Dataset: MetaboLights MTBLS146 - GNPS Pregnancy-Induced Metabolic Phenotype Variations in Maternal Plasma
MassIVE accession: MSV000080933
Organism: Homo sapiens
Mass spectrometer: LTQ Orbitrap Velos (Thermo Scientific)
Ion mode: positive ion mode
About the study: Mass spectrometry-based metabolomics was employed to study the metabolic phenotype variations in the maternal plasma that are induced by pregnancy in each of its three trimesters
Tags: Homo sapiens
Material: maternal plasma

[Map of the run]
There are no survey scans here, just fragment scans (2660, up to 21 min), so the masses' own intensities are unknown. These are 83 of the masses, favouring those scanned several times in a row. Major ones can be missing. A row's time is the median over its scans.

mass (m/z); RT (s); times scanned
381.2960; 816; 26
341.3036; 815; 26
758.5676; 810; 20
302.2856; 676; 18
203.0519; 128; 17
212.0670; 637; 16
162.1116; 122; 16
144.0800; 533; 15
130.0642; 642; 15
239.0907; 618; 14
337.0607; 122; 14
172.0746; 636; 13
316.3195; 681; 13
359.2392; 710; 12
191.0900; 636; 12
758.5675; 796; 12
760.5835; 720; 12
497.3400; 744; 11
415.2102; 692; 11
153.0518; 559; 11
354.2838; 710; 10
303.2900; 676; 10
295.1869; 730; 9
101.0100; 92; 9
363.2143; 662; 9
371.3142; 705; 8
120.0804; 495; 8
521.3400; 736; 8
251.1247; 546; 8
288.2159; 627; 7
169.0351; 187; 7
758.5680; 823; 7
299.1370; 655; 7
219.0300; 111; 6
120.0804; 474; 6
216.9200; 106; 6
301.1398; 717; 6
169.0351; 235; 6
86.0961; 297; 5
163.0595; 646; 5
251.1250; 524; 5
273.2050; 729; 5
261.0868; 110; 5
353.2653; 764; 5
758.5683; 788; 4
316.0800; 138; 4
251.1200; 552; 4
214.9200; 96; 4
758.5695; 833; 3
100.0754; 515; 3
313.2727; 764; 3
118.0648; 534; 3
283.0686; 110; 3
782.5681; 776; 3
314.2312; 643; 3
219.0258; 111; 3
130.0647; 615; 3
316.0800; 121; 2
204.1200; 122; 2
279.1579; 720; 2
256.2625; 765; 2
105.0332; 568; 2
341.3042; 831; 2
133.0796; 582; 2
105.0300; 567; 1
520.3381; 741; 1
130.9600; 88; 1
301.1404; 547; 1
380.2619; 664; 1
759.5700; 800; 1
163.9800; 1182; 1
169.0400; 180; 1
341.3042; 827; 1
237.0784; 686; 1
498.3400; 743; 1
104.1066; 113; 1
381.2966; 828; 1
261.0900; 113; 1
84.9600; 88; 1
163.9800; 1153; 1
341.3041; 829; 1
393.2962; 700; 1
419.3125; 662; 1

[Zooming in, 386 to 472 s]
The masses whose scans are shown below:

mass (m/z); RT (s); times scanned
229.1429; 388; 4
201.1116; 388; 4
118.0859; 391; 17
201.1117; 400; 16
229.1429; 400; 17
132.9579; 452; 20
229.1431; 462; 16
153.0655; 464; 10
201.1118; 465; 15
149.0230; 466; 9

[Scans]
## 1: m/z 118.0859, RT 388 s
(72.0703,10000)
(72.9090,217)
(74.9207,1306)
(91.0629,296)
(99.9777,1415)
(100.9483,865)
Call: Tentative composition C5H12NO2+. Much of the strong signal is not assigned to this ion.

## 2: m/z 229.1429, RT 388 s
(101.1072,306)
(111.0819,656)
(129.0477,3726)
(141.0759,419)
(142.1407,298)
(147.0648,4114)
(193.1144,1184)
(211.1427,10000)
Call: Tentative composition C12H21O4+. A better scan would help confirm this. Much of the strong signal is not assigned to this ion.

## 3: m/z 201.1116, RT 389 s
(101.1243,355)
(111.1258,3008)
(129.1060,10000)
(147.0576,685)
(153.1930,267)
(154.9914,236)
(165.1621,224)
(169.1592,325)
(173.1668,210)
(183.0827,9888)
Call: Tentative composition C10H17O4+. A better scan would help confirm this. Much of the strong signal is not assigned to this ion.

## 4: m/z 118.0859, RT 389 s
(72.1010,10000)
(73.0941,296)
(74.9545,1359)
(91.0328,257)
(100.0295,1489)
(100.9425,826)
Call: Tentative composition C5H12NO2+. Much of the strong signal is not assigned to this ion.

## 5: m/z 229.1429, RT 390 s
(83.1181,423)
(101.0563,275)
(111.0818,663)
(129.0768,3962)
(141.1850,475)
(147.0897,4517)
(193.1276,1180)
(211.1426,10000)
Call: Tentative composition C12H21O4+. A better scan would help confirm this. Much of the strong signal is not assigned to this ion.

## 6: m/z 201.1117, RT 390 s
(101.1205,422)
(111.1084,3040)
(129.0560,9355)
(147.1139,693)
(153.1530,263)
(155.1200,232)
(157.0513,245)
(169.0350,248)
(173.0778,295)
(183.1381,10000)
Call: Tentative composition C10H17O4+. A better scan would help confirm this. Much of the strong signal is not assigned to this ion.

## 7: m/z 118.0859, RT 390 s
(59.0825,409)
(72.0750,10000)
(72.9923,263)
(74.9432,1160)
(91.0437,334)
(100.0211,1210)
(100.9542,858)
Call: Tentative composition C5H12NO2+. Much of the strong signal is not assigned to this ion.

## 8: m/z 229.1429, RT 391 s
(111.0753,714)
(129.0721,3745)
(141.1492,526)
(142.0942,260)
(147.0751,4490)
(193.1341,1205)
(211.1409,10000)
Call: Tentative composition C12H21O4+. A better scan would help confirm this. Much of the strong signal is not assigned to this ion.

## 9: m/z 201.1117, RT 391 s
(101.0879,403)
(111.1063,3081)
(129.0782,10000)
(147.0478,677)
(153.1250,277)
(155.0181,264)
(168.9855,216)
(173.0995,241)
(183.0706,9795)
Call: Tentative composition C10H17O4+. A better scan would help confirm this. Much of the strong signal is not assigned to this ion.

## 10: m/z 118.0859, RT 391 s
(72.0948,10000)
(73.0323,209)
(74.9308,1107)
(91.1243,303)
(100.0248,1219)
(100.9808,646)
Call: Ion formula C5H12NO2+; adduct and structure open.

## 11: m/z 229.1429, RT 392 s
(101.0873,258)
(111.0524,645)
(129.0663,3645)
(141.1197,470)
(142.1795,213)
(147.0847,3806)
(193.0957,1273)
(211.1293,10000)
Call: Tentative composition C12H21O4+. A better scan would help confirm this.

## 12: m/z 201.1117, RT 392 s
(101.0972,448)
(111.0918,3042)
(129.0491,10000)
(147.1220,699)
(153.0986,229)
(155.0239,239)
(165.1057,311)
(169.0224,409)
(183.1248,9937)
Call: Tentative composition C10H17O4+. A better scan would help confirm this. Much of the strong signal is not assigned to this ion.

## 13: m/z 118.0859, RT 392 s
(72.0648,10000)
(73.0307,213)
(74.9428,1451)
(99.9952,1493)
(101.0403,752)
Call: Tentative composition C5H12NO2+. Much of the strong signal is not assigned to this ion.

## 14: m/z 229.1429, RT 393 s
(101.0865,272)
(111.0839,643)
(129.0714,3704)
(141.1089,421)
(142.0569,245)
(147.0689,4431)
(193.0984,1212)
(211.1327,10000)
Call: Tentative composition C12H21O4+. A better scan would help confirm this. (p = 0.72).
Annotated peaks: 129.0714 C10H9+; 211.1327 C12H19O3+ loss of H2O

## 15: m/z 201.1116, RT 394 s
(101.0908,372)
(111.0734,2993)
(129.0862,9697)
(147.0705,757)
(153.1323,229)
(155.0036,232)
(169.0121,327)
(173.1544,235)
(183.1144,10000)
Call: Tentative composition C10H17O4+. A better scan would help confirm this. Much of the strong signal is not assigned to this ion.

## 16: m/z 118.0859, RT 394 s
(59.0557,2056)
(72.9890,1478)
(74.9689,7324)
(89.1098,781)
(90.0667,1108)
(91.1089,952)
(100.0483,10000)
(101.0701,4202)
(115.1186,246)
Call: Tentative composition C5H12NO2+. A better scan would help confirm this. Much of the strong signal is not assigned to this ion.

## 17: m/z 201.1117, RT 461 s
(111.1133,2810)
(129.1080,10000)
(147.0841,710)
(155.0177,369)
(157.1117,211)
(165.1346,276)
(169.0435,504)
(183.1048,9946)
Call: Tentative composition C10H17O4+. A better scan would help confirm this. Much of the strong signal is not assigned to this ion.

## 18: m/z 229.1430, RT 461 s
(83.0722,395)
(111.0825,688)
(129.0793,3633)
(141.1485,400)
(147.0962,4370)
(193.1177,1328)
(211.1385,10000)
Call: Tentative composition C12H21O4+. A better scan would help confirm this. Much of the strong signal is not assigned to this ion.

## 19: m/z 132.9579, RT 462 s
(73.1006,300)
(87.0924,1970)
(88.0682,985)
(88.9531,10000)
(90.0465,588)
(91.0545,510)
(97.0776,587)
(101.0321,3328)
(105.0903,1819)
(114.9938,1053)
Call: Likely inorganic or metal-containing ion. A better scan would help confirm this. (p = 0.71)

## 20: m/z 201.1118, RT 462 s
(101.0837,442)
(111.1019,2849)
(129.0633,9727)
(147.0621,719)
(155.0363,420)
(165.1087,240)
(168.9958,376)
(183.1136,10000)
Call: Tentative composition C10H17O4+. A better scan would help confirm this. Much of the strong signal is not assigned to this ion.

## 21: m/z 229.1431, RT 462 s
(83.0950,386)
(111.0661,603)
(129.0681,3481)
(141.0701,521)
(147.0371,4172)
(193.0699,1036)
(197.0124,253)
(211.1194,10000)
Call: Tentative composition C12H21O4+. A better scan would help confirm this. Much of the strong signal is not assigned to this ion.

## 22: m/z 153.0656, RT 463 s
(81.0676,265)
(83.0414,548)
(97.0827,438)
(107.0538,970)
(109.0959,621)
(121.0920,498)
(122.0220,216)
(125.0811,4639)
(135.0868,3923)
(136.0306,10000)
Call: Tentative composition C7H9N2O2+. A better scan would help confirm this. Much of the strong signal is not assigned to this ion.

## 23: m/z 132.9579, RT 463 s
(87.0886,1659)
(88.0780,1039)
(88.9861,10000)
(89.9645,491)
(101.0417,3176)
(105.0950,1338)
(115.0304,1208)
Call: Likely inorganic or metal-containing ion. A better scan would help confirm this. (p = 0.71)

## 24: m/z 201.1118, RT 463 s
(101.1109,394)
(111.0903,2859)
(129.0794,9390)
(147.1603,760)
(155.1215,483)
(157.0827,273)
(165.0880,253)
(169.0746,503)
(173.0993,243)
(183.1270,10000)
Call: Tentative composition C10H17O4+. A better scan would help confirm this. Much of the strong signal is not assigned to this ion.

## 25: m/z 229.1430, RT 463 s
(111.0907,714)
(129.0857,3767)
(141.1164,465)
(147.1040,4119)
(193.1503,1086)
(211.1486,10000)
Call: Tentative composition C12H21O4+. A better scan would help confirm this. Much of the strong signal is not assigned to this ion.

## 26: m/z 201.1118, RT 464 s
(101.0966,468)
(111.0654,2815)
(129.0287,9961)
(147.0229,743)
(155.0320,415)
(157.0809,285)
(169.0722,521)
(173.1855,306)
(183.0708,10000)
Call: Tentative composition C10H17O4+. A better scan would help confirm this. Much of the strong signal is not assigned to this ion.

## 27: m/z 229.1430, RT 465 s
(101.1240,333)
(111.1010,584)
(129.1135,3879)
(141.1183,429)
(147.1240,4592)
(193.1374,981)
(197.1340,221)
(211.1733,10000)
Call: Ion formula C12H21O4+; adduct and structure open. A better scan would help confirm this. Much of the strong signal is not assigned to this ion.

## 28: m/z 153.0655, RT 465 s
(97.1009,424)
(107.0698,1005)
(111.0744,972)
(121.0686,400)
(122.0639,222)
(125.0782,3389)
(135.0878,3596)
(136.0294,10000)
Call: Tentative composition C7H9N2O2+. A better scan would help confirm this. Much of the strong signal is not assigned to this ion.

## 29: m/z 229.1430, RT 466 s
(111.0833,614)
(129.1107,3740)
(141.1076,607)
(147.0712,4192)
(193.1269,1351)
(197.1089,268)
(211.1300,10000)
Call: Tentative composition C12H21O4+. A better scan would help confirm this.

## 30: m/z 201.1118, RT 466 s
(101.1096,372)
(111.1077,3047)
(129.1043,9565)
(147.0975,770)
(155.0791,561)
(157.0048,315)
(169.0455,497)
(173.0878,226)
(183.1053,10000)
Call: Tentative composition C10H17O4+. The call may need more than this one scan. Much of the strong signal is not assigned to this ion.

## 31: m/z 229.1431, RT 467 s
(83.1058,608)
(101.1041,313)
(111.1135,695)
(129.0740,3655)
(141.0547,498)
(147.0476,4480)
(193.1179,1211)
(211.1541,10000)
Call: Ion formula C12H21O4+; adduct and structure open. A better scan would help confirm this. Much of the strong signal is not assigned to this ion.

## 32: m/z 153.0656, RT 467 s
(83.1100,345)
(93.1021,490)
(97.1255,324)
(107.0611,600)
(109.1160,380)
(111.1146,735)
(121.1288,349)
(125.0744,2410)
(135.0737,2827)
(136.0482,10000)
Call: Tentative composition C7H9N2O2+. A better scan would help confirm this. Much of the strong signal is not assigned to this ion.

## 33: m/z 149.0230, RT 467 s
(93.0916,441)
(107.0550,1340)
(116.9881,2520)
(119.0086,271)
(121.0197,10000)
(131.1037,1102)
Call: Tentative composition C8H5O3+. A better scan would help confirm this. Much of the strong signal is not assigned to this ion.

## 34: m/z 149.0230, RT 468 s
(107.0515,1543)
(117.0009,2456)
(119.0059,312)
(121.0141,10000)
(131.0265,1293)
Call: Tentative composition C8H5O3+. A better scan would help confirm this. Much of the strong signal is not assigned to this ion.

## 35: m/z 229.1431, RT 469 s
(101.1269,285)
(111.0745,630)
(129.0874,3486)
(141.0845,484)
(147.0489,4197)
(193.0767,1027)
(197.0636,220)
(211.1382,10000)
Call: Tentative composition C12H21O4+. A better scan would help confirm this. Much of the strong signal is not assigned to this ion.

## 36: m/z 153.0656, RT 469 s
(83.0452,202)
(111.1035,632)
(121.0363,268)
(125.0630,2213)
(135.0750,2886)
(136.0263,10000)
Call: Tentative composition C7H9N2O2+. A better scan would help confirm this.

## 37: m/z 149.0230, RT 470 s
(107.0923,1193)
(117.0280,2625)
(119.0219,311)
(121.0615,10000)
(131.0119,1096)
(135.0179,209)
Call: Tentative composition C8H5O3+. A better scan would help confirm this. Much of the strong signal is not assigned to this ion.

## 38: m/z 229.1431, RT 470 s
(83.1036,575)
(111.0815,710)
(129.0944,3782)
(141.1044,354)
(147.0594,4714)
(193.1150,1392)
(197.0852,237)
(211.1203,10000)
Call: Ion formula C12H21O4+; adduct and structure open. A better scan would help confirm this. Much of the strong signal is not assigned to this ion.

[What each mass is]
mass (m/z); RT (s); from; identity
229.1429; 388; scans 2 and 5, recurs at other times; tentatively C12H21O4+ (the spectrum may be mixed) (perhaps background, or a peak's tail)
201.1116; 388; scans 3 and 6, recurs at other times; tentatively C10H17O4+ (the spectrum may be mixed) (perhaps background, or a peak's tail)
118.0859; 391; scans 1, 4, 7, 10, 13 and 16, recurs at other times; tentatively C5H12NO2+ (the spectrum may be mixed) (perhaps background, or a peak's tail)
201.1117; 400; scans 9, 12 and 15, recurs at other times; tentatively C10H17O4+ (the spectrum may be mixed) (perhaps background, or a peak's tail)
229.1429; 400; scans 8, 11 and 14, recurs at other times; tentatively C12H21O4+ (the spectrum may be mixed) (perhaps background, or a peak's tail)
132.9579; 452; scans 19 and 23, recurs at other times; probably an inorganic or metal-containing ion (perhaps background, or a peak's tail)
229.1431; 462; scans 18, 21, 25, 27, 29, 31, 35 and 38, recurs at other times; tentatively C12H21O4+ (the spectrum may be mixed) (perhaps background, or a peak's tail)
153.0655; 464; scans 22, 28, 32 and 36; tentatively C7H9N2O2+ (the spectrum may be mixed)
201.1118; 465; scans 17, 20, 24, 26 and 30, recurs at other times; tentatively C10H17O4+ (the spectrum may be mixed) (perhaps background, or a peak's tail)
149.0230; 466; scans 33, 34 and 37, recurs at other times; tentatively C8H5O3+ (the spectrum may be mixed) (perhaps background, or a peak's tail)